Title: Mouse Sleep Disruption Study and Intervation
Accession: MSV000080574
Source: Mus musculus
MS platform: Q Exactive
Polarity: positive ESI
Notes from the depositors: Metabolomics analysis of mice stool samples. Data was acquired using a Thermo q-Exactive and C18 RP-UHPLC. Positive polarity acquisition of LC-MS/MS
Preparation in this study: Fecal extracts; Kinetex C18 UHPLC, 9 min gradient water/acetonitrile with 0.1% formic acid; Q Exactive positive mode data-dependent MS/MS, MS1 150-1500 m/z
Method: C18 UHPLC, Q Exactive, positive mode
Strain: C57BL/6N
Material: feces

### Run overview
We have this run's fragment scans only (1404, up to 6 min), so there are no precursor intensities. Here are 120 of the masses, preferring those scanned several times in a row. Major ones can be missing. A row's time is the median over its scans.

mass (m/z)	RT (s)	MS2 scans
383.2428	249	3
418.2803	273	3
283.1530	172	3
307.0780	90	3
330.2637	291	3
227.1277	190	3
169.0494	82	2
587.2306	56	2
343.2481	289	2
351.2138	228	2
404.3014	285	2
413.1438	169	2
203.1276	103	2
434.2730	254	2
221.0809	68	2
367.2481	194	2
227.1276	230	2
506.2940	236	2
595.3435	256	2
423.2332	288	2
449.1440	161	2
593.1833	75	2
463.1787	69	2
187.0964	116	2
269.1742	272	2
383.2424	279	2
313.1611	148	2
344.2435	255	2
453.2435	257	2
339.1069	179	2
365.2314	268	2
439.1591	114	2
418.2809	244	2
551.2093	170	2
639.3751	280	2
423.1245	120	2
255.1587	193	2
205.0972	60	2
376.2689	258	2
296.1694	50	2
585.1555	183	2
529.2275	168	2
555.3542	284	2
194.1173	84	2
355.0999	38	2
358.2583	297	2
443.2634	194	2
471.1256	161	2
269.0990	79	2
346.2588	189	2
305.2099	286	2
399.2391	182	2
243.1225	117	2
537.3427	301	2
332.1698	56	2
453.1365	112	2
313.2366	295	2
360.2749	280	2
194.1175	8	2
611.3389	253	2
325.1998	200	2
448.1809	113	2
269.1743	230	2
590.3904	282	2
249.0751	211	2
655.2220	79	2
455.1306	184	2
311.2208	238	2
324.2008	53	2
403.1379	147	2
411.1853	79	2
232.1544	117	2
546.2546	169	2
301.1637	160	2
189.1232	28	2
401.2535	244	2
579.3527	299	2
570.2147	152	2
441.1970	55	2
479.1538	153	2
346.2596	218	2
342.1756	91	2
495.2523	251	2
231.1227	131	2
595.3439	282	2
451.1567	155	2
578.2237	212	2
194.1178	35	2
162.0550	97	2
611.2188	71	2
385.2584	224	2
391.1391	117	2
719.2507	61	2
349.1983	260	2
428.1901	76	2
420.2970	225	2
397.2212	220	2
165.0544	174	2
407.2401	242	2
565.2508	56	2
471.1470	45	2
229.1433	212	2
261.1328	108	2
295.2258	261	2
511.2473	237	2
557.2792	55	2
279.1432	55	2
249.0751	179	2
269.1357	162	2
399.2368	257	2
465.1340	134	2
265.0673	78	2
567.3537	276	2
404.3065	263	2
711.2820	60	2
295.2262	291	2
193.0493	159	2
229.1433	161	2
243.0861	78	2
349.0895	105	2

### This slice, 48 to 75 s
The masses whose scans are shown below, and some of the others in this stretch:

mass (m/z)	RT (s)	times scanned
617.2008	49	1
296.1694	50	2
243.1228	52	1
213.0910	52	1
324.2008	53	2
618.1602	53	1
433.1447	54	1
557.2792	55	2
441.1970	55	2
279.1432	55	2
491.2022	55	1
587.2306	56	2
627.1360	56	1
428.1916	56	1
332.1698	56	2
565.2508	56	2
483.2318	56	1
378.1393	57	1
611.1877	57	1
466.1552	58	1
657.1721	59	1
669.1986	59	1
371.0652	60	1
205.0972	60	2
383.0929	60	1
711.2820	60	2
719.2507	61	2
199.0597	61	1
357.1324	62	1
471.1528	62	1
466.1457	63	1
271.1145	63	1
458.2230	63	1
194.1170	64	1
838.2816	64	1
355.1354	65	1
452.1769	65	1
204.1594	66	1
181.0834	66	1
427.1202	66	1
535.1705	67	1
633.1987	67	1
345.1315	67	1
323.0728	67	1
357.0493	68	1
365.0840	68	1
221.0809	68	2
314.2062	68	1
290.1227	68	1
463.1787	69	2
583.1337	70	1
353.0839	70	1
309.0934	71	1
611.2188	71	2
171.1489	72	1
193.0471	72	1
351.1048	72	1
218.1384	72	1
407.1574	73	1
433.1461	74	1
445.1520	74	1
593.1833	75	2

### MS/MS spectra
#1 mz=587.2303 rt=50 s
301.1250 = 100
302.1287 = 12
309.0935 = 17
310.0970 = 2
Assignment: No confident formula. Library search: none.

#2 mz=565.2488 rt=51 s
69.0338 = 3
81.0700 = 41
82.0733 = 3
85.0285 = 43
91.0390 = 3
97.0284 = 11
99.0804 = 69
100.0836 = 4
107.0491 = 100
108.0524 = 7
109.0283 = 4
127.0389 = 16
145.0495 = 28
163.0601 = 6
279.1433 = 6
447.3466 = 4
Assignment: Ranked ion formulas (unconfirmed): C25H41O14+, score 0.75. Top candidate: [M+H]+ of C25H40O14. Assuming C25H41O14+: assigned product ions: 279.1433 C12H23O7+, 163.0601 C6H11O5+, 145.0495 C6H9O4+, 127.0389 C6H7O3+, 107.0491 C7H7O+, 99.0804 C6H11O+, 97.0284 C5H5O2+, 85.0285 C4H5O2+, 81.0700 C6H9+. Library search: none.

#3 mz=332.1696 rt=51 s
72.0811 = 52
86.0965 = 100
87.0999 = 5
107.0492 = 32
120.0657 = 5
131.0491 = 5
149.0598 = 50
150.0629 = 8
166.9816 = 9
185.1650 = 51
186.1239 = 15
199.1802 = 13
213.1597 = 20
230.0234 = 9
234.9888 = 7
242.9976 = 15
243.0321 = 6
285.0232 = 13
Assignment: Low-mass fragments fit 120.0657 C4H10NO3+, 107.0492 C7H7O+, 86.0965 C5H12N+, 72.0811 C4H10N+. Commonly read as 86.0965 (leucine or isoleucine immonium), though other structures fit. No confident formula. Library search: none.

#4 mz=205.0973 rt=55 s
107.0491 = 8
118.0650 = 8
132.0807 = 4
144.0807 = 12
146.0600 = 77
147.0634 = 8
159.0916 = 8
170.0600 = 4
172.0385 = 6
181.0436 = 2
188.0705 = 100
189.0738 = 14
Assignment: C11H12N2O2, seen as [M+H]+. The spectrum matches Tryptophan, NC(Cc1c[nH]c2ccccc12)C(=O)O (MSI level 2). Ambiguous: O=C(O)CNCc1c[nH]c2ccccc12 fits too. (Organoheterocyclic compounds / Indoles and derivatives).
Peak assignments: m/z 118.0650 C8H8N+ (loss of C3H5NO2) | m/z 132.0807 C9H10N+ (loss of C2H3NO2) | m/z 144.0807 C10H10N+ (loss of CH3NO2) | m/z 146.0600 C9H8NO+ (loss of C2H5NO) | m/z 159.0916 C10H11N2+ (loss of CH2O2) | m/z 170.0600 C11H8NO+ (loss of H2O + NH3) | m/z 188.0705 C11H10NO2+ (loss of NH3)

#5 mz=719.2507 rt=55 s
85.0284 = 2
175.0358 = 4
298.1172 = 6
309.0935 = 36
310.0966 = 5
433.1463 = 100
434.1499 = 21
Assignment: Ranked ion formulas (unconfirmed): C30H43N2O18+, score 0.10. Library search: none.

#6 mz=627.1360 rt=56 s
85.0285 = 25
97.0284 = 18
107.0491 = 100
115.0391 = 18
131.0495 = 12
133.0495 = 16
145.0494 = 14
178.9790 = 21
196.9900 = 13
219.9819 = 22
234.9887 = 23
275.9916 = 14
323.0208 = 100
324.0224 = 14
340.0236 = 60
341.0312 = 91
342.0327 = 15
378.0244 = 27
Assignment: Low-mass fragments fit 115.0391 C5H7O3+, 85.0285 C4H5O2+. No confident formula. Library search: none.

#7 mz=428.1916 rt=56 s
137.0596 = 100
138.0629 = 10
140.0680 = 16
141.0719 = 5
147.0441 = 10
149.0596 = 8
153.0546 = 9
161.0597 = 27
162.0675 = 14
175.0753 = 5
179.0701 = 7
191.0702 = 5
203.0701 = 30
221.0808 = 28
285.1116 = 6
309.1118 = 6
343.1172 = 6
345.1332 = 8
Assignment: Ion C20H30NO9+, likely [M+NH4]+ of C20H26O9; structure open. Estimated probability 0.97.
Peak assignments: m/z 137.0596 C8H9O2+ | m/z 147.0441 C9H7O2+ | m/z 149.0596 C9H9O2+ | m/z 153.0546 C8H9O3+ | m/z 161.0597 C10H9O2+ | m/z 162.0675 C10H10O2+• | m/z 175.0753 C11H11O2+ | m/z 179.0701 C10H11O3+ | m/z 191.0702 C11H11O3+ | m/z 203.0701 C12H11O3+ | m/z 221.0808 C12H13O4+ | m/z 285.1116 C17H17O4+ | m/z 309.1118 C19H17O4+ | m/z 343.1172 C19H19O6+ | m/z 345.1332 C19H21O6+
Structure candidates for C20H26O9 [M+NH4]+, most likely first: COc1cc(C(O)C(CO)Oc2ccc(C(O)C(O)CO)cc2OC)ccc1O 0.49 | something else 0.51

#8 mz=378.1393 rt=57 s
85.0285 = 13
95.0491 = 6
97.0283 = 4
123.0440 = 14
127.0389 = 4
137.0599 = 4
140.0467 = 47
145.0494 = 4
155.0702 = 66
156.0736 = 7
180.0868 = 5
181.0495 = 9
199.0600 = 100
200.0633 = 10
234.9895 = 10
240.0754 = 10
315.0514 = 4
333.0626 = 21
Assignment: [M+NH4]+ of C15H20O10: Glucosyringic acid, COc1cc(C(=O)O)cc(OC)c1OC1OC(CO)C(O)C(O)C1O, or an isomer much like it. Estimated probability 0.92. Likely class: Tannins.
Peak assignments: m/z 85.0285 C4H5O2+ | m/z 95.0491 C6H7O+ | m/z 123.0440 C7H7O2+ | m/z 137.0599 C8H9O2+ | m/z 140.0467 C7H8O3+• | m/z 145.0494 C6H9O4+ | m/z 155.0702 C8H11O3+ | m/z 180.0868 C6H14NO5+ | m/z 181.0495 C9H9O4+ | m/z 199.0600 C9H11O5+
Structure candidates for C15H20O10 [M+NH4]+, most likely first: Glucosyringic acid, COc1cc(C(=O)O)cc(OC)c1OC1OC(CO)C(O)C(O)C1O 0.39 | Benzoic acid + 1O, 2MeO, O-Hex, COc1cc(C(=O)OC2OC(CO)C(O)C(O)C2O)cc(OC)c1O 0.12 | something else 0.49

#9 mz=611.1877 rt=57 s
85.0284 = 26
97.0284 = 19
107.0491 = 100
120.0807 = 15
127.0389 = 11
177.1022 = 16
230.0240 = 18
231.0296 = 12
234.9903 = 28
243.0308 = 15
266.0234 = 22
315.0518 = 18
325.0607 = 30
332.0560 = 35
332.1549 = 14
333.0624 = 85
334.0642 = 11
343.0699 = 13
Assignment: Low-mass fragments fit 120.0807 C8H10N+, 85.0284 C4H5O2+. Commonly read as 120.0807 (phenylalanine immonium), though other structures fit. No confident formula. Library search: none.

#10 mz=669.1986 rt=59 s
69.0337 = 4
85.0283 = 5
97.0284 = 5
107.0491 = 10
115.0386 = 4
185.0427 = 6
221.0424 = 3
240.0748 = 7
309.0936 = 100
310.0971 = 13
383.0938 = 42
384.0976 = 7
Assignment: Low-mass fragments fit 85.0283 C4H5O2+. No confident formula. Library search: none.

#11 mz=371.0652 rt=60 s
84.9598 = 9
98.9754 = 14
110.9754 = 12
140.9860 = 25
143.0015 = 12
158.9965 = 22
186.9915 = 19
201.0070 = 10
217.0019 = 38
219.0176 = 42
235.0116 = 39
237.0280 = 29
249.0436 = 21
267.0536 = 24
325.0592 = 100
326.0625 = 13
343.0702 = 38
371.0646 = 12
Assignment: Likely metal adduct ion. Estimated probability 0.85.

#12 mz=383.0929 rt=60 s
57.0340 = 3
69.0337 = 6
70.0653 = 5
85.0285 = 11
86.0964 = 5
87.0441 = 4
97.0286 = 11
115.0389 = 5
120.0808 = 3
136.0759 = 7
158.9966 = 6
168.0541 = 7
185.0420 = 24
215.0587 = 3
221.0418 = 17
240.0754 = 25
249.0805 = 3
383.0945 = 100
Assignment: Neutral losses: C6H10O5 to 221.0418. Low-mass fragments fit 136.0759 C8H10NO+, 120.0808 C8H10N+, 115.0389 C5H7O3+, 97.0286 C5H5O2+, 87.0441 C4H7O2+, 86.0964 C5H12N+, 85.0285 C4H5O2+, 70.0653 C4H8N+, 69.0337 C4H5O+, 57.0340 C3H5O+. Commonly read as 136.0759 (tyrosine immonium), 86.0964 (leucine or isoleucine immonium), 70.0653 (proline immonium), though other structures fit. No confident formula. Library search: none.

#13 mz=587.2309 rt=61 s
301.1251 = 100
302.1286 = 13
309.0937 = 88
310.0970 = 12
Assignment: No confident formula. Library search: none.

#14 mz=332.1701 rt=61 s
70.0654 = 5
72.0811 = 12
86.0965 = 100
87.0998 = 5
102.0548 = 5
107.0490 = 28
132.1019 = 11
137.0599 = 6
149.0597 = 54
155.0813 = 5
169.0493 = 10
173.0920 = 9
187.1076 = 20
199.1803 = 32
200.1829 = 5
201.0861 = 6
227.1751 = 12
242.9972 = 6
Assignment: Low-mass fragments fit 173.0920 C7H13N2O3+, 102.0548 C4H8NO2+, 86.0965 C5H12N+, 72.0811 C4H10N+, 70.0654 C4H8N+. Commonly read as 86.0965 (leucine or isoleucine immonium), though other structures fit. No confident formula. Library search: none.

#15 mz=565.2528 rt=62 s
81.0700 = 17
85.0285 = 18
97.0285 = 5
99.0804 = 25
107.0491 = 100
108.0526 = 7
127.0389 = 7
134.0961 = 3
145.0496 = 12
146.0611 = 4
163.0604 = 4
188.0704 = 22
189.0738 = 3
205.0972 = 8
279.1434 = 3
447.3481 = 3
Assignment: Low-mass fragments fit 97.0285 C5H5O2+, 85.0285 C4H5O2+, 81.0700 C6H9+. No confident formula. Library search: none.

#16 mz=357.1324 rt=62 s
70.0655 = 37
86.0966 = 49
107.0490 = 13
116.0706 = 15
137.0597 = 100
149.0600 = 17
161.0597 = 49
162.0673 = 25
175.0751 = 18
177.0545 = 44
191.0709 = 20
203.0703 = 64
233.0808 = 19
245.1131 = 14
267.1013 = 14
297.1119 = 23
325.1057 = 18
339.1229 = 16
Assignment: Neutral losses: H2O to 339.1229, CH4O to 325.1057, C2H4O2 to 297.1119. Low-mass fragments fit 116.0706 C5H10NO2+, 86.0966 C5H12N+, 70.0655 C4H8N+. Commonly read as 86.0966 (leucine or isoleucine immonium), 70.0655 (proline immonium), though other structures fit. No confident formula. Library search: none.

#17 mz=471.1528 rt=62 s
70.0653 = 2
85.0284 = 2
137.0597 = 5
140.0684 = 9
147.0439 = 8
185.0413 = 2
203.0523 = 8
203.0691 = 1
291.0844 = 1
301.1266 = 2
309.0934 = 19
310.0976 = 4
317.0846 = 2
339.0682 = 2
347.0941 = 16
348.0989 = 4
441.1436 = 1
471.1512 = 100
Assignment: Low-mass fragments fit 85.0284 C4H5O2+, 70.0653 C4H8N+. No confident formula. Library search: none.

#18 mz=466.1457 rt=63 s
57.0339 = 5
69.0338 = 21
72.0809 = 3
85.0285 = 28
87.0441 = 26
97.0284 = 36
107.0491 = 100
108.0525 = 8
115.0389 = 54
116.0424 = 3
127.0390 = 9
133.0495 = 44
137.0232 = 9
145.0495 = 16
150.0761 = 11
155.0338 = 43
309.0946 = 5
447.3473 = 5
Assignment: Low-mass fragments fit 115.0389 C5H7O3+, 87.0441 C4H7O2+, 85.0285 C4H5O2+, 69.0338 C4H5O+. Ranked ion formulas (unconfirmed): C20H24N3O10+, score 0.48. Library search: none.

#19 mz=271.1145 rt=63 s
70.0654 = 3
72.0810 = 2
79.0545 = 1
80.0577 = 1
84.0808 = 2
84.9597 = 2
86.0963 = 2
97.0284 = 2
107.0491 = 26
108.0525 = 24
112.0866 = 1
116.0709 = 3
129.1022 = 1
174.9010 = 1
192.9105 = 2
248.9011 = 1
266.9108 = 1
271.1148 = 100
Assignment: Low-mass fragments fit 86.0963 C5H12N+, 70.0654 C4H8N+. No confident formula. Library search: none.

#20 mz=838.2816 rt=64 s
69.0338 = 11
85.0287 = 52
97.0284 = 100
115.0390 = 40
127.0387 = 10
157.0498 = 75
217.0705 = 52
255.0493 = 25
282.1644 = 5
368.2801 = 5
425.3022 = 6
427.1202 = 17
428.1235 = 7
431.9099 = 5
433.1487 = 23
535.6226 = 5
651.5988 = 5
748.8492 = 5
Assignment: Low-mass fragments fit 115.0390 C5H7O3+, 85.0287 C4H5O2+, 69.0338 C4H5O+. No confident formula. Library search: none.

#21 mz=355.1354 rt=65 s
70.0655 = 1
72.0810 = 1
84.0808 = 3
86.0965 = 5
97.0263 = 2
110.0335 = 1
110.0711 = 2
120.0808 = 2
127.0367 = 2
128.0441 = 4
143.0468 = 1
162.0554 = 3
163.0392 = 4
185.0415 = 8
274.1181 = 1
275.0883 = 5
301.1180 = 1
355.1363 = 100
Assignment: Low-mass fragments fit 120.0808 C8H10N+, 110.0711 C5H8N3+, 86.0965 C5H12N+, 84.0808 C5H10N+, 72.0810 C4H10N+, 70.0655 C4H8N+. Commonly read as 120.0808 (phenylalanine immonium), 110.0711 (histidine immonium), 86.0965 (leucine or isoleucine immonium), though other structures fit. Ranked ion formulas (unconfirmed): C13H19N6O6+, score 0.09. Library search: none.

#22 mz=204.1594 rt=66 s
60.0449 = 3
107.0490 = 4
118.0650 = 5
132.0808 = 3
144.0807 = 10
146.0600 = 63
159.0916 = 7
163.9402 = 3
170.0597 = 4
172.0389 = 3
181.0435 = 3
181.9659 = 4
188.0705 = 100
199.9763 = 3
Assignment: No confident formula. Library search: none.

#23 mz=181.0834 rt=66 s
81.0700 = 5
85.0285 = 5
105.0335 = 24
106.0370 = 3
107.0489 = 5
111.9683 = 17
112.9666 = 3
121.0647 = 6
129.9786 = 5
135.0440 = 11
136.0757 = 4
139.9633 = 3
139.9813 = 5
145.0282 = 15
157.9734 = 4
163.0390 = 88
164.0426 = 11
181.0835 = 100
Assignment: Tentative composition C8H14NaO3+. This spectrum alone may not be enough to confirm it. Much of the strong signal is not assigned to this ion.

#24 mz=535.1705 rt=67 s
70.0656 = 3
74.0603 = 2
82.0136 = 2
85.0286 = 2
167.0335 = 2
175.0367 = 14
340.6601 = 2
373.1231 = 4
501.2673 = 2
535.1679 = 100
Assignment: Low-mass fragments fit 85.0286 C4H5O2+, 74.0603 C3H8NO+, 70.0656 C4H8N+. Commonly read as 70.0656 (proline immonium), though other structures fit. No confident formula. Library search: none.

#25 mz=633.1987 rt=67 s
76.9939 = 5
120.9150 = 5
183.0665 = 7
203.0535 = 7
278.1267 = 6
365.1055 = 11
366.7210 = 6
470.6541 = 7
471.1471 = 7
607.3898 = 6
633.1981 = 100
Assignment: Tentative composition C25H38NaO17+.

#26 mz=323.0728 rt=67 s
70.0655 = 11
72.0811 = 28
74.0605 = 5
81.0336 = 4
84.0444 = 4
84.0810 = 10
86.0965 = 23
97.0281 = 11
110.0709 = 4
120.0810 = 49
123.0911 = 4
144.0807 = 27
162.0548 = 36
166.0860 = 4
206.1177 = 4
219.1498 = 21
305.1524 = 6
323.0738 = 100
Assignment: Low-mass fragments fit 120.0810 C8H10N+, 110.0709 C5H8N3+, 86.0965 C5H12N+, 84.0810 C5H10N+, 84.0444 C4H6NO+, 81.0336 C5H5O+, 74.0605 C3H8NO+, 72.0811 C4H10N+, 70.0655 C4H8N+. Commonly read as 120.0810 (phenylalanine immonium), 86.0965 (leucine or isoleucine immonium), 84.0810 (lysine or pipecolate immonium), though other structures fit. Ranked ion formulas (unconfirmed): C10H15N2O10+, score 0.19; C11H19N2O5S2+, score 0.13. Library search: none.

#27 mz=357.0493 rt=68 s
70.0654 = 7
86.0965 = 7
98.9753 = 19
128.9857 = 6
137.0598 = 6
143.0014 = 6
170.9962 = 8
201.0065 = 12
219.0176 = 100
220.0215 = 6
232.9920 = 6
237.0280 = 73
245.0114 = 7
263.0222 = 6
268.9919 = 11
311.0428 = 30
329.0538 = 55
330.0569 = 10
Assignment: Neutral losses: CO to 329.0538, CH2O2 to 311.0428. Ranked ion formulas (unconfirmed): C12H13N4O7S+, score 0.66; C14H14ClN2O7+, score 0.11. Top candidate: [M+H]+ of C12H12N4O7S. Assuming C12H13N4O7S+: fragment formulas: 329.0538 C11H13N4O6S+, 311.0428 C11H11N4O5S+, 237.0280 C5H9N4O5S+, 219.0176 C5H7N4O4S+, 137.0598 C8H9O2+, 98.9753 H3O4S+, 70.0654 C4H8N+. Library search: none.

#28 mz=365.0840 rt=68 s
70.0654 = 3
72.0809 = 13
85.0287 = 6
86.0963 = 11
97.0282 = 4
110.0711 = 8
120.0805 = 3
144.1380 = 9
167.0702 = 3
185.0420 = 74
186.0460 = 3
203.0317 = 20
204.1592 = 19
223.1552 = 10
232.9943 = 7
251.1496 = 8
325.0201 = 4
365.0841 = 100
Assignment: Neutral losses: C6H10O5 to 203.0317. Low-mass fragments fit 110.0711 C5H8N3+, 86.0963 C5H12N+, 85.0287 C4H5O2+, 72.0809 C4H10N+. No confident formula. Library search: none.

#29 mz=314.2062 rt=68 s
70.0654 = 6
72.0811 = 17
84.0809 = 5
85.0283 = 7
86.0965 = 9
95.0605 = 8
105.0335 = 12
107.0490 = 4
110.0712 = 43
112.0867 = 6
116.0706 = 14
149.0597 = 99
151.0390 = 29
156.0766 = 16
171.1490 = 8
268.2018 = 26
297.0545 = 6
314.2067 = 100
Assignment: Ion C15H28N3O4+, likely [M+H]+ of C15H27N3O4; structure open. Estimated probability 0.95.
Peak assignments: m/z 70.0654 C4H8N+ | m/z 72.0811 C4H10N+ | m/z 84.0809 C5H10N+ | m/z 85.0283 C4H5O2+ | m/z 86.0965 C5H12N+ | m/z 95.0605 C5H7N2+ | m/z 105.0335 C7H5O+ | m/z 107.0490 C7H7O+ | m/z 110.0712 C5H8N3+ | m/z 112.0867 C5H10N3+ | m/z 116.0706 C5H10NO2+ | m/z 149.0597 C9H9O2+ | m/z 151.0390 C8H7O3+ | m/z 156.0766 C6H10N3O2+ | m/z 171.1490 C9H19N2O+ | m/z 268.2018 C14H26N3O2+ (loss of CH2O2) | m/z 314.2067 precursor
Structure candidates for C15H27N3O4 [M+H]+, most likely first: Val-Val-Pro, CC(C)C(N)C(=O)NC(C(=O)N1CCCC1C(=O)O)C(C)C 0.28 | something else 0.72

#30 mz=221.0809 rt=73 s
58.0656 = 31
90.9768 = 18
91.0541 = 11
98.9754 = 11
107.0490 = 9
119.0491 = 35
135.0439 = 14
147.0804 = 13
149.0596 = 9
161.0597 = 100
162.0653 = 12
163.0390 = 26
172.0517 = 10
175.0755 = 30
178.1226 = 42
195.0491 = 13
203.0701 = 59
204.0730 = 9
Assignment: Composition C12H13O4+; not identified further. Estimated probability 1.00.
Peak assignments: m/z 91.0541 C7H7+ | m/z 107.0490 C7H7O+ | m/z 119.0491 C8H7O+ | m/z 135.0439 C8H7O2+ (loss of C4H6O2) | m/z 147.0804 C10H11O+ (loss of C2H2O3) | m/z 149.0596 C9H9O2+ (loss of C3H4O2) | m/z 161.0597 C10H9O2+ (loss of C2H4O2) | m/z 163.0390 C9H7O3+ (loss of C3H6O) | m/z 172.0517 C11H8O2+• | m/z 175.0755 C11H11O2+ (loss of CH2O2) | m/z 203.0701 C12H11O3+ (loss of H2O)

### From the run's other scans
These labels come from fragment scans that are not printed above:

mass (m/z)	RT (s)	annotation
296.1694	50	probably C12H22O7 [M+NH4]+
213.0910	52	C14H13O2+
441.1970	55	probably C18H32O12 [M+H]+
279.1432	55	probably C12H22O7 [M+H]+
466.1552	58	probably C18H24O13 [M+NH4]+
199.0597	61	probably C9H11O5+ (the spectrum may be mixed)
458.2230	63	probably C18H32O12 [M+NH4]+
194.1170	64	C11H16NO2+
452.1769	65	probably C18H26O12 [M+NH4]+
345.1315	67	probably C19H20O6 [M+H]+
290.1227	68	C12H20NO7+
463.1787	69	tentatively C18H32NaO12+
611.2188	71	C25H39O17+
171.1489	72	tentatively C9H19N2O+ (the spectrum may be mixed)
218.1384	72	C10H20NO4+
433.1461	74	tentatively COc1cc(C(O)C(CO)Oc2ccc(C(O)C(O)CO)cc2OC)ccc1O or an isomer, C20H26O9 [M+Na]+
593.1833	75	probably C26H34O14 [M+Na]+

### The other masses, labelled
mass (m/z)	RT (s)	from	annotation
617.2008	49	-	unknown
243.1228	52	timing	probably [M+H-2H2O]+ of the molecule that gives 279.1432 (C12H22O7)
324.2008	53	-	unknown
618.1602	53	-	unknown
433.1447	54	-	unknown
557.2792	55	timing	probably [2M+H]+ of the molecule that gives 279.1432 (C12H22O7)
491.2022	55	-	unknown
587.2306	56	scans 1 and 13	unknown
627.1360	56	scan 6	unknown
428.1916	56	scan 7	probably C20H26O9 [M+NH4]+
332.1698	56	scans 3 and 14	unknown
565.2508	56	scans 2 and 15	unknown
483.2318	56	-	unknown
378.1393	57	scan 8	Glucosyringic acid or an isomer, C15H20O10 [M+NH4]+
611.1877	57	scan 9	unknown
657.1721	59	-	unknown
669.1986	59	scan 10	unknown
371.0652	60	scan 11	probably a metal adduct ion
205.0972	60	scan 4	putatively Tryptophan or an isomer, C11H12N2O2 [M+H]+
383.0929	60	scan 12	unknown
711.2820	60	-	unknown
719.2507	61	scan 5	unknown
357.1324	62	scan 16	unknown
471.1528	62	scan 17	unknown
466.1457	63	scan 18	unknown
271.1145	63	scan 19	unknown
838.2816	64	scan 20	unknown
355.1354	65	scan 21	unknown
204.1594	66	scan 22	unknown
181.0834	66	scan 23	tentatively C8H14NaO3+ (the spectrum may be mixed)
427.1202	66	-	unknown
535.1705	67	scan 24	unknown
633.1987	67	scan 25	tentatively C25H38NaO17+
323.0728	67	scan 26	unknown
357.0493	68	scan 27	unknown
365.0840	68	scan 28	unknown
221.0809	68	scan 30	C12H13O4+
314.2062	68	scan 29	probably C15H27N3O4 [M+H]+
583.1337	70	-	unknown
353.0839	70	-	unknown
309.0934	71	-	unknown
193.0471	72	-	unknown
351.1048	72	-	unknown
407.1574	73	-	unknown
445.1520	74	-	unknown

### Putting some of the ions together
- At 55 s, 3 masses probably come from one molecule, C12H22O7: 279.1432 [M+H]+, 243.1228 [M+H-2H2O]+ and 557.2792 [2M+H]+.